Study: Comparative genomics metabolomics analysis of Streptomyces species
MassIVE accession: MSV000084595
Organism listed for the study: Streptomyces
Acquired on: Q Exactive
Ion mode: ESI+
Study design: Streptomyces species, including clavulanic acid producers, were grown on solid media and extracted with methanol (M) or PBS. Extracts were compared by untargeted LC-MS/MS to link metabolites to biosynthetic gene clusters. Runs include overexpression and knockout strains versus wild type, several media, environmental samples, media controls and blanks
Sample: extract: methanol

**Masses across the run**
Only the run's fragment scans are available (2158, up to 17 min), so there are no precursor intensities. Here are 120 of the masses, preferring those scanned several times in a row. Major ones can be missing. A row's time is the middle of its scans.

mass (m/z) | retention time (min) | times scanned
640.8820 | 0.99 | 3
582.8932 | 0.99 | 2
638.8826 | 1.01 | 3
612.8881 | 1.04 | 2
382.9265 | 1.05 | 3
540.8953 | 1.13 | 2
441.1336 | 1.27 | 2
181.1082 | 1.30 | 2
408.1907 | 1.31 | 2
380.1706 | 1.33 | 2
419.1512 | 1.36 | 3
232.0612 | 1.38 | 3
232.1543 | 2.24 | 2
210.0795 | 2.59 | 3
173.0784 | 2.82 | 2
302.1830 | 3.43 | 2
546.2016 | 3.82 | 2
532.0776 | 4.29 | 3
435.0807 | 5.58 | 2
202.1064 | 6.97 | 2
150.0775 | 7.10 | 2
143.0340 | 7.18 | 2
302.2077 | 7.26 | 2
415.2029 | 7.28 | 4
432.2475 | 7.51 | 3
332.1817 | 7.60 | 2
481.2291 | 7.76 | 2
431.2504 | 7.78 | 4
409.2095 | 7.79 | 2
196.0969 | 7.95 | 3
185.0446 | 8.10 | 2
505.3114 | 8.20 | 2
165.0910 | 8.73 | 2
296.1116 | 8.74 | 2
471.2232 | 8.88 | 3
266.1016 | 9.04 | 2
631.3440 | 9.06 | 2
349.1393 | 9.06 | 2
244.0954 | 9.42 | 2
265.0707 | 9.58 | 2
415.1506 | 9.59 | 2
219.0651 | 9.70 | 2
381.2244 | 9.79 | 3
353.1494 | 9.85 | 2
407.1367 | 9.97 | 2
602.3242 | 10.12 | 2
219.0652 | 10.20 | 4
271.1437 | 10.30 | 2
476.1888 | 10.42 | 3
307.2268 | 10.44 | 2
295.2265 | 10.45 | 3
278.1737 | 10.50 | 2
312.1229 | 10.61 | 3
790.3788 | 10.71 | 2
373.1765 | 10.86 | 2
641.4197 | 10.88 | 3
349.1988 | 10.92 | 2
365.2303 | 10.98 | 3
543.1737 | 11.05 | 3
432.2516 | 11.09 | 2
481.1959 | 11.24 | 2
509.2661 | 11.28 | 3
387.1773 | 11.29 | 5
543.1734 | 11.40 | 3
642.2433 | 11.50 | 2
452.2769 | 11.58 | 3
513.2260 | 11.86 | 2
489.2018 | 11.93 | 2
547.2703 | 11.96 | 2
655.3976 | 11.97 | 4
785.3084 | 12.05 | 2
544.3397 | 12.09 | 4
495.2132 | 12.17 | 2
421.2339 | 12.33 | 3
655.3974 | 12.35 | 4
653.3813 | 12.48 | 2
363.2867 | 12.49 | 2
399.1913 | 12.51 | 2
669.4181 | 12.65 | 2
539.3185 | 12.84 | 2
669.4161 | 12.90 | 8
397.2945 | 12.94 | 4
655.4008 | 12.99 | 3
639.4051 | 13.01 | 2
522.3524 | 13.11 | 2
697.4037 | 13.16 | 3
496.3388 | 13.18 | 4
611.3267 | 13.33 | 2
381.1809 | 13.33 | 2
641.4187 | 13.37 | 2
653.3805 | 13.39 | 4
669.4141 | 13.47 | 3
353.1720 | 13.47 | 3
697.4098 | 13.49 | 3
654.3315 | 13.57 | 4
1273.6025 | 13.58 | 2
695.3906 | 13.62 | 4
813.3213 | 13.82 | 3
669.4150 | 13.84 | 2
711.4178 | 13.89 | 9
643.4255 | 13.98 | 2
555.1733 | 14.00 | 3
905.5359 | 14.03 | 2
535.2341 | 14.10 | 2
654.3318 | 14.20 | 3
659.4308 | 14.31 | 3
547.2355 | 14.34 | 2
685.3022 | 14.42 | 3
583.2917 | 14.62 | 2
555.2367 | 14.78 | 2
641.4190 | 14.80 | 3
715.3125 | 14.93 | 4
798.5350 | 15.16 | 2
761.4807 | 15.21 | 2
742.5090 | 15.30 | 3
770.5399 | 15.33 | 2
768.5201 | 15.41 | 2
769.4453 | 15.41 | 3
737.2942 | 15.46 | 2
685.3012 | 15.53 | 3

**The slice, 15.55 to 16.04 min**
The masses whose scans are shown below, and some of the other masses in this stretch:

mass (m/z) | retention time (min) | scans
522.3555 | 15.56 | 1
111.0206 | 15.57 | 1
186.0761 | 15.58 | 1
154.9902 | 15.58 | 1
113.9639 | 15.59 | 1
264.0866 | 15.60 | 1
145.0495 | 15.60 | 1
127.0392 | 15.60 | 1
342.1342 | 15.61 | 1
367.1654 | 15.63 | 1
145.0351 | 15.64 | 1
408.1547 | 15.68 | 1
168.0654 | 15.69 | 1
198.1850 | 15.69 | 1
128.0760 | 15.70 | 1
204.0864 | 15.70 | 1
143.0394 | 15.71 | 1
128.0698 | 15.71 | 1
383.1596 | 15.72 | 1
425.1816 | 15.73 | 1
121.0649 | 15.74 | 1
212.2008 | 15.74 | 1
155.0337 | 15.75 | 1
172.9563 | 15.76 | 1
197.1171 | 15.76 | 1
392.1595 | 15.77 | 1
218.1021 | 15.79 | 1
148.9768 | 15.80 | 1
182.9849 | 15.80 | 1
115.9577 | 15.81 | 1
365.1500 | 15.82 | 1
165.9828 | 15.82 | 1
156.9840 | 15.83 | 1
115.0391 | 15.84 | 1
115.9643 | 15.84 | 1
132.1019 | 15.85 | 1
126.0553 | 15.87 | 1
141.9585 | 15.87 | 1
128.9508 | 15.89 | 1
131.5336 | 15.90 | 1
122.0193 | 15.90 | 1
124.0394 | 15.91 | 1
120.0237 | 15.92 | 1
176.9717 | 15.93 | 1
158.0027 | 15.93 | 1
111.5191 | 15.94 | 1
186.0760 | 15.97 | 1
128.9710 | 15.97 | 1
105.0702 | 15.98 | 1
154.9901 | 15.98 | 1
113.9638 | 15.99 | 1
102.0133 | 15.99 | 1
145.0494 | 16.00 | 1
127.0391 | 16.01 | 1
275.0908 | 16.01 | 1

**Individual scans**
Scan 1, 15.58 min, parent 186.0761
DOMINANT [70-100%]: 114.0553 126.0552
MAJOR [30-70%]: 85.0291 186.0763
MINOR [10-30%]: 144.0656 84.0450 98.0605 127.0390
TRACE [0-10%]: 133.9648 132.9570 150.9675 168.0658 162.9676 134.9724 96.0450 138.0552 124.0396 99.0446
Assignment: The ion is C8H12NO4+.
Assigned peaks: 84.0450 C4H6NO+; 85.0291 C4H5O2+; 96.0450 C5H6NO+ (C3H6O3 lost); 98.0605 C5H8NO+ (C3H4O3 lost); 99.0446 C5H7O2+ (C3H5NO2 lost); 114.0553 C5H8NO2+ (C3H4O2 lost); 124.0396 C6H6NO2+ (C2H6O2 lost); 126.0552 C6H8NO2+ (C2H4O2 lost); 127.0390 C6H7O3+ (C2H5NO lost); 138.0552 C7H8NO2+ (CH4O2 lost); 144.0656 C6H10NO3+ (C2H2O lost); 168.0658 C8H10NO3+ (H2O lost); 186.0763 precursor

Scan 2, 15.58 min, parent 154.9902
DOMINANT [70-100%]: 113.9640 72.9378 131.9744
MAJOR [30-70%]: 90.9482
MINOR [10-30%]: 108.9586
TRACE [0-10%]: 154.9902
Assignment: Likely inorganic or metal-containing ion.

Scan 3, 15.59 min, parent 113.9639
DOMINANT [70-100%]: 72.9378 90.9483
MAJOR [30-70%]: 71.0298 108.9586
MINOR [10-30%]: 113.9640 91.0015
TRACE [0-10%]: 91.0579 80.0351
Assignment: Reads as iron adduct ion (FeC2H4NO+).

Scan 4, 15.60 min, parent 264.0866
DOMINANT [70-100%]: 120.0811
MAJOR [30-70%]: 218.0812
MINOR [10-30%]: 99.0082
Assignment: [M+H]+ of C13H13NO5, probably O=C(O)C=CC(=O)NC(Cc1ccccc1)C(=O)O.
Assigned peaks: 99.0082 C4H3O3+ from *C(=O)C=CC(=O)O; 120.0811 C8H10N+ phenylalanine immonium; 218.0812 C12H12NO3+ (CH2O2 lost)
Structure candidates for C13H13NO5 [M+H]+, most likely first: O=C(O)C=CC(=O)NC(Cc1ccccc1)C(=O)O 0.77; not listed 0.23

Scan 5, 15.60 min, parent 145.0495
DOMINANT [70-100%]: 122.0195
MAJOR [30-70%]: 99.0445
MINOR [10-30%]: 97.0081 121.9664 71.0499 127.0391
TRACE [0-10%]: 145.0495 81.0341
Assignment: The ion is C6H9O4+. Some main peaks are unassigned, so the spectrum may be mixed.

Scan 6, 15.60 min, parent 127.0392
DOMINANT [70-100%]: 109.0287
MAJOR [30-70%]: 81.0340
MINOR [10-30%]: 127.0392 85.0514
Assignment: The ion is C6H7O3+.
Assigned peaks: 81.0340 C5H5O+ (CH2O2 lost); 109.0287 C6H5O2+ (H2O lost); 127.0392 precursor

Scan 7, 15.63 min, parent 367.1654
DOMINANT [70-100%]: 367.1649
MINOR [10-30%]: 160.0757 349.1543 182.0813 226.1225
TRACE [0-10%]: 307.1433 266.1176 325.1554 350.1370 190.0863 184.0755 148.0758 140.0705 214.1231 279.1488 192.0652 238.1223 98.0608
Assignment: Ion C21H23N2O4+, likely [M+H]+ of C21H22N2O4; structure open.
Assigned peaks: 98.0608 C5H8NO+; 140.0705 C7H10NO2+; 148.0758 C9H10NO+; 160.0757 C10H10NO+; 182.0813 C9H12NO3+; 184.0755 C12H10NO+; 190.0863 C11H12NO2+; 192.0652 C10H10NO3+; 214.1231 C14H16NO+; 226.1225 C15H16NO+; 266.1176 C17H16NO2+; 325.1554 C19H21N2O3+ (C2H2O lost); 367.1649 precursor
Structure candidates for C21H22N2O4 [M+H]+, most likely first: Speradine a, CC(=O)C1=C(O)C2C3C4C(=O)N(C)c5cccc(c54)CC3C(C)(C)N2C1=O 0.23; not listed 0.77

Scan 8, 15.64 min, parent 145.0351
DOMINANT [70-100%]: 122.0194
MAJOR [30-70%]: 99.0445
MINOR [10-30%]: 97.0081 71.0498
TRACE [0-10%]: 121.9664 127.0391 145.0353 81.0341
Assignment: No confident match or formula.

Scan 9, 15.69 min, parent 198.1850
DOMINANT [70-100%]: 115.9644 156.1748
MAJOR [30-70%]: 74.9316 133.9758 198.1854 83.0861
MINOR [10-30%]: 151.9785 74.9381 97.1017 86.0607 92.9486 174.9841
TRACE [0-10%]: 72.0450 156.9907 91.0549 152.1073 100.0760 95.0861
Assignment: The ion is C12H24NO+. A better scan would help confirm this. Some main peaks are unassigned, so the spectrum may be mixed.

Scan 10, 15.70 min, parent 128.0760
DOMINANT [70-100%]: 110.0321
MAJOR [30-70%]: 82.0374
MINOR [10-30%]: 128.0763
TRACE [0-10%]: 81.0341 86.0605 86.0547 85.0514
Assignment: No annotation.

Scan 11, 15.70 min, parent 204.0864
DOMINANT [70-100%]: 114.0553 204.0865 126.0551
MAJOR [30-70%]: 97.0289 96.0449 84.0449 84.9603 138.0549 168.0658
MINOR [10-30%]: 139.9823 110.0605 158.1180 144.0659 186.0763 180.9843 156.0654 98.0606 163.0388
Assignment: The ion is C8H14NO5+.
Assigned peaks: 84.0449 C4H6NO+; 96.0449 C5H6NO+; 97.0289 C5H5O2+; 98.0606 C5H8NO+; 110.0605 C6H8NO+ (C2H6O4 lost); 114.0553 C5H8NO2+ (C3H6O3 lost); 126.0551 C6H8NO2+ (C2H6O3 lost); 138.0549 C7H8NO2+; 144.0659 C6H10NO3+ (C2H4O2 lost); 156.0654 C7H10NO3+ (CH4O2 lost); 168.0658 C8H10NO3+ (2 H2O lost); 186.0763 C8H12NO4+ (H2O lost); 204.0865 precursor

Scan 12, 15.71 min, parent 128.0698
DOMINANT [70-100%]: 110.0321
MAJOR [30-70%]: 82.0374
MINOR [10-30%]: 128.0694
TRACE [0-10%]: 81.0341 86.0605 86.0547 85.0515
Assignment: Small ions: 86.0605 C4H8NO+, 81.0341 C5H5O+.

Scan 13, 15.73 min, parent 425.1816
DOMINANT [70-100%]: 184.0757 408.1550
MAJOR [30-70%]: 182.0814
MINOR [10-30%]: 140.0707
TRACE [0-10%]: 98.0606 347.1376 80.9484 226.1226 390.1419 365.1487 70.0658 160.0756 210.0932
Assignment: Formula only (level 4): C18H31N2O6P, [M+Na]+.
Assigned peaks: 70.0658 C4H8N+; 98.0606 C5H8NO+; 140.0707 C7H10NO2+; 160.0756 C10H10NO+; 182.0814 C9H12NO3+; 184.0757 C12H10NO+; 226.1226 C15H16NO+; 347.1376 C14H24N2O6P+ (C4H7Na lost); 408.1550 C18H28NNaO6P+ (NH3 lost)

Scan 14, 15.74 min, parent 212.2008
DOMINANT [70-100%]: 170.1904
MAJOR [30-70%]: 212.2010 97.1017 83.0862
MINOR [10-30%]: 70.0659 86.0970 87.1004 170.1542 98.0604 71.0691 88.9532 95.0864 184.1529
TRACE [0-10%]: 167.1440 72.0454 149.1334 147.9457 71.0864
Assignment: Ion C13H26NO+, likely [M+H]+ of C13H25NO; structure open.
Assigned peaks: 70.0659 C4H8N+; 71.0864 C5H11+; 72.0454 C3H6NO+; 83.0862 C6H11+; 86.0970 C5H12N+; 95.0864 C7H11+; 97.1017 C7H13+; 98.0604 C5H8NO+; 149.1334 C11H17+; 167.1440 C11H19O+ (C2H7N lost); 170.1542 C10H20NO+ (C3H6 lost); 170.1904 C11H24N+ (C2H2O lost); 212.2010 precursor
Structure candidates for C13H25NO [M+H]+, most likely first: N-undec-10-enylacetamide, C=CCCCCCCCCCNC(C)=O 0.15; not listed 0.85

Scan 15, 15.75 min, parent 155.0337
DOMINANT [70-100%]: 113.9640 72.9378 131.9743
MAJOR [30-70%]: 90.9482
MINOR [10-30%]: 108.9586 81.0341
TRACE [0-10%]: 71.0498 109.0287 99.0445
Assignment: The ion is C7H7O4+. A better scan would help confirm this. Some main peaks are unassigned, so the spectrum may be mixed.

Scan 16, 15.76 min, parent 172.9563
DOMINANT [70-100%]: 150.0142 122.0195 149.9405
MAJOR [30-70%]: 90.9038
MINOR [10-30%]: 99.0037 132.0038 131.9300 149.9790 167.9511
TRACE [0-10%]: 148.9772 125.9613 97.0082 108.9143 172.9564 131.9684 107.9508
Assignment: Likely inorganic or metal-containing ion. A better scan would help confirm this.

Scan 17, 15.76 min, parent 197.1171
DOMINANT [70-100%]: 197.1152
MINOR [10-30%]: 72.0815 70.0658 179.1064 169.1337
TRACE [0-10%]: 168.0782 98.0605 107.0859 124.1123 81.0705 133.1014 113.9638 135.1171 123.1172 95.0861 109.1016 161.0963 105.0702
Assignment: Neutral losses: H2O to 179.1064, 2 H2O to 161.0963, CH2O2 + H2O to 133.1014, C2H2O3 to 123.1172. Small ions: 135.1171 C10H15+, 133.1014 C10H13+, 124.1123 C8H14N+, 123.1172 C9H15+, 109.1016 C8H13+, 107.0859 C8H11+, 105.0702 C8H9+, 95.0861 C7H11+, 81.0705 C6H9+.

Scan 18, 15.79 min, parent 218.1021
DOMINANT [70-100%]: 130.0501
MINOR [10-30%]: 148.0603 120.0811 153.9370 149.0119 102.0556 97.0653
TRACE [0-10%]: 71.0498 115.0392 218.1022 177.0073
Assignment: Ion C9H16NO5+, likely [M+H]+ of C9H15NO5; structure open.
Assigned peaks: 71.0498 C4H7O+; 97.0653 C6H9O+; 102.0556 C4H8NO2+; 115.0392 C5H7O3+; 120.0811 C8H10N+; 130.0501 C5H8NO3+ (C4H8O2 lost); 148.0603 C5H10NO4+ (C4H6O lost); 218.1022 precursor
Structure candidates for C9H15NO5 [M+H]+, most likely first: 2-(butanoylamino)pentanedioic acid, CCCC(=O)NC(CCC(=O)O)C(=O)O 0.20; not listed 0.80

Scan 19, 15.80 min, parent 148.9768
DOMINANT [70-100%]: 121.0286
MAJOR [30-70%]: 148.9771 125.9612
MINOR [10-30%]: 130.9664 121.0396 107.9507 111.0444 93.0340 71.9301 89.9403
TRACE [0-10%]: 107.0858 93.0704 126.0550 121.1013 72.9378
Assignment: Reads as iron adduct ion (FeC2H7NO3+).

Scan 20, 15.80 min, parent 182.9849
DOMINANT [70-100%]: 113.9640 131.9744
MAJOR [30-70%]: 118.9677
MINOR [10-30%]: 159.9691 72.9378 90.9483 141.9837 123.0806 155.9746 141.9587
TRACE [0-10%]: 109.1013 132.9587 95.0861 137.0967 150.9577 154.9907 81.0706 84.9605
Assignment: Likely inorganic or metal-containing ion.

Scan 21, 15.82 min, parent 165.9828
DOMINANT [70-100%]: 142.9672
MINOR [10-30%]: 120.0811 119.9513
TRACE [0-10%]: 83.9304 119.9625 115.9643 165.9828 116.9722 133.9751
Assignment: Reads as chromium adduct ion (CrC4H6N2O2+).

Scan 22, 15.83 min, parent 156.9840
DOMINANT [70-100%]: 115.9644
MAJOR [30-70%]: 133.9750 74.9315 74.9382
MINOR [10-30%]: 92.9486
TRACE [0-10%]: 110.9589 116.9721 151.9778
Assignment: Likely inorganic or metal-containing ion.

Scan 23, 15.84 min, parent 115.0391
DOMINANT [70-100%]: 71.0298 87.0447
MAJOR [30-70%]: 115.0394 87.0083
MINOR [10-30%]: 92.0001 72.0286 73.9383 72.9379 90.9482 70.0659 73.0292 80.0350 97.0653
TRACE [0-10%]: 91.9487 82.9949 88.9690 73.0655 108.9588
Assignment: Neutral losses: CO to 87.0447, C2H4 to 87.0083. Small ions: 87.0447 C4H7O2+, 87.0083 C3H3O3+.

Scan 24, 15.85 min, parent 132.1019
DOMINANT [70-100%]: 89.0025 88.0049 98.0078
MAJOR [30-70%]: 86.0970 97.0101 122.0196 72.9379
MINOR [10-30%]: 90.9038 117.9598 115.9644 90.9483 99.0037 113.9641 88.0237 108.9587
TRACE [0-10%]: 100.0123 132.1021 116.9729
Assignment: Ion C6H14NO2+, likely [M+H]+ of C6H13NO2; structure open. Some main peaks are unassigned, so the spectrum may be mixed.

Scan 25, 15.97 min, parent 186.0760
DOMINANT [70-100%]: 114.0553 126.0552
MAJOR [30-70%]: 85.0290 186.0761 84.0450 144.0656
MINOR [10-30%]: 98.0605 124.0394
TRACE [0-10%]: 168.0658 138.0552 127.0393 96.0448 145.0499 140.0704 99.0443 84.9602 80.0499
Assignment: The ion is C8H12NO4+.
Assigned peaks: 80.0499 C5H6N+; 84.0450 C4H6NO+; 85.0290 C4H5O2+; 96.0448 C5H6NO+ (C3H6O3 lost); 98.0605 C5H8NO+ (C3H4O3 lost); 99.0443 C5H7O2+ (C3H5NO2 lost); 114.0553 C5H8NO2+ (C3H4O2 lost); 124.0394 C6H6NO2+ (C2H6O2 lost); 126.0552 C6H8NO2+ (C2H4O2 lost); 127.0393 C6H7O3+ (C2H5NO lost); 138.0552 C7H8NO2+ (CH4O2 lost); 140.0704 C7H10NO2+ (CH2O2 lost); 144.0656 C6H10NO3+ (C2H2O lost); 145.0499 C6H9O4+ (C2H3N lost); 168.0658 C8H10NO3+ (H2O lost); 186.0761 precursor

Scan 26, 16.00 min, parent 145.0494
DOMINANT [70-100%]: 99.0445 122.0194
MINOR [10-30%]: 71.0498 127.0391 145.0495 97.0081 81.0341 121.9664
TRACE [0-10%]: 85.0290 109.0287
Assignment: The ion is C6H9O4+.
Assigned peaks: 71.0498 C4H7O+ (C2H2O3 lost); 81.0341 C5H5O+ (CH2O2 + H2O lost); 85.0290 C4H5O2+ (C2H4O2 lost); 99.0445 C5H7O2+ (CH2O2 lost); 109.0287 C6H5O2+ (2 H2O lost); 127.0391 C6H7O3+ (H2O lost); 145.0495 precursor

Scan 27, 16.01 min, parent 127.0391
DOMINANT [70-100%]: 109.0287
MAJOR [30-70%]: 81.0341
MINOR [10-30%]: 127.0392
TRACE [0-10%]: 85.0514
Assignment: The ion is C6H7O3+.
Assigned peaks: 81.0341 C5H5O+ (CH2O2 lost); 109.0287 C6H5O2+ (H2O lost); 127.0392 precursor

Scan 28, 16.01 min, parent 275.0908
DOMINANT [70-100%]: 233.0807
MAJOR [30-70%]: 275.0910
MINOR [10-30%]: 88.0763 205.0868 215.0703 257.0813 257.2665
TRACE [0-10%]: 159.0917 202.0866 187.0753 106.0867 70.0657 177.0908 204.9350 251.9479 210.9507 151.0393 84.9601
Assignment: The ion is C15H15O5+.
Assigned peaks: 151.0393 C8H7O3+; 177.0908 C11H13O2+ (C4H2O3 lost); 187.0753 C12H11O2+ (C3H4O3 lost); 205.0868 C12H13O3+ (C3H2O2 lost); 215.0703 C13H11O3+ (C2H4O2 lost); 233.0807 C13H13O4+ (C2H2O lost); 257.0813 C15H13O4+ (H2O lost); 275.0910 precursor

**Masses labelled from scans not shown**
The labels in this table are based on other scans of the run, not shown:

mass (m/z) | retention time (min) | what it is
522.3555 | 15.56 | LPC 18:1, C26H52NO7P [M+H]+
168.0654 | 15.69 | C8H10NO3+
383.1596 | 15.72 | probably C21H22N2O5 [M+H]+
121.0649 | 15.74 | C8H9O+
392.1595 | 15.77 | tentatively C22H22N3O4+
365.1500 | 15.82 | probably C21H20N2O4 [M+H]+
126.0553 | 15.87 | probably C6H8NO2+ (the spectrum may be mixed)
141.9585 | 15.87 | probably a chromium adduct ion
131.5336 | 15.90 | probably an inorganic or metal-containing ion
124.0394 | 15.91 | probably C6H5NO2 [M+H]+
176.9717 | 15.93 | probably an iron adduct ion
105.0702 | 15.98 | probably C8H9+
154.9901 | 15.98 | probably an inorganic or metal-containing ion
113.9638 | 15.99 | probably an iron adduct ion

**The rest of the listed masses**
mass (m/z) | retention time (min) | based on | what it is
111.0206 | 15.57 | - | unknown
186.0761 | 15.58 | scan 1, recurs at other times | C8H12NO4+ (perhaps background, or a peak's tail)
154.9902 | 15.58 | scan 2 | probably an inorganic or metal-containing ion
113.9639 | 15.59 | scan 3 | probably an iron adduct ion
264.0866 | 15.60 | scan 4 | likely O=C(O)C=CC(=O)NC(Cc1ccccc1)C(=O)O, C13H13NO5 [M+H]+
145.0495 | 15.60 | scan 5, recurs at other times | probably C6H9O4+ (the spectrum may be mixed) (perhaps background, or a peak's tail)
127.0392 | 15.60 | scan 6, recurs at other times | C6H7O3+ (perhaps background, or a peak's tail)
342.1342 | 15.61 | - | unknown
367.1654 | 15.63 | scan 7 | probably C21H22N2O4 [M+H]+
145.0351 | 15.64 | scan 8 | unknown
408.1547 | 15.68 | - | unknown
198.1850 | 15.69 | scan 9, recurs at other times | probably C12H24NO+ (the spectrum may be mixed) (perhaps background, or a peak's tail)
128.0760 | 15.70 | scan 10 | unknown
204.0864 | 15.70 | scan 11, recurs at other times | C8H14NO5+ (perhaps background, or a peak's tail)
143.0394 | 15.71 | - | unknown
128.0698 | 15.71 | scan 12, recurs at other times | unknown (perhaps background, or a peak's tail)
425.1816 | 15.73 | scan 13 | probably C18H31N2O6P [M+Na]+
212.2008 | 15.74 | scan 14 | probably C13H25NO [M+H]+
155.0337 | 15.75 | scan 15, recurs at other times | probably C7H7O4+ (the spectrum may be mixed) (perhaps background, or a peak's tail)
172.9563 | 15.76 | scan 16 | probably an inorganic or metal-containing ion
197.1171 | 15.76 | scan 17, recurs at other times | unknown (perhaps background, or a peak's tail)
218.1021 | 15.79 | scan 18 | probably C9H15NO5 [M+H]+
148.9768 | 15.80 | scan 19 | probably an iron adduct ion
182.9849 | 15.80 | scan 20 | probably an inorganic or metal-containing ion
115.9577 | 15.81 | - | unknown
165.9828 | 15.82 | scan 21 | probably a chromium adduct ion
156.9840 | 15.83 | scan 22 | probably an inorganic or metal-containing ion
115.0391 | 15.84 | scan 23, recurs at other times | unknown (perhaps background, or a peak's tail)
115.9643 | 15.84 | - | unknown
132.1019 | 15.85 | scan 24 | probably C6H13NO2 [M+H]+ (the spectrum may be mixed)
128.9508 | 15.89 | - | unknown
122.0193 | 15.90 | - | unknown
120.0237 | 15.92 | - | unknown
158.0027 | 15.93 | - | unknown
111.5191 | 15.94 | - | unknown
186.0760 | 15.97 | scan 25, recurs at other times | C8H12NO4+ (perhaps background, or a peak's tail)
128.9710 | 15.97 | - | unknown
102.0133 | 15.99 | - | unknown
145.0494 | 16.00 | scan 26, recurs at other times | C6H9O4+ (perhaps background, or a peak's tail)
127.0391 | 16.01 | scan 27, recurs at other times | C6H7O3+ (perhaps background, or a peak's tail)
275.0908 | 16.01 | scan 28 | C15H15O5+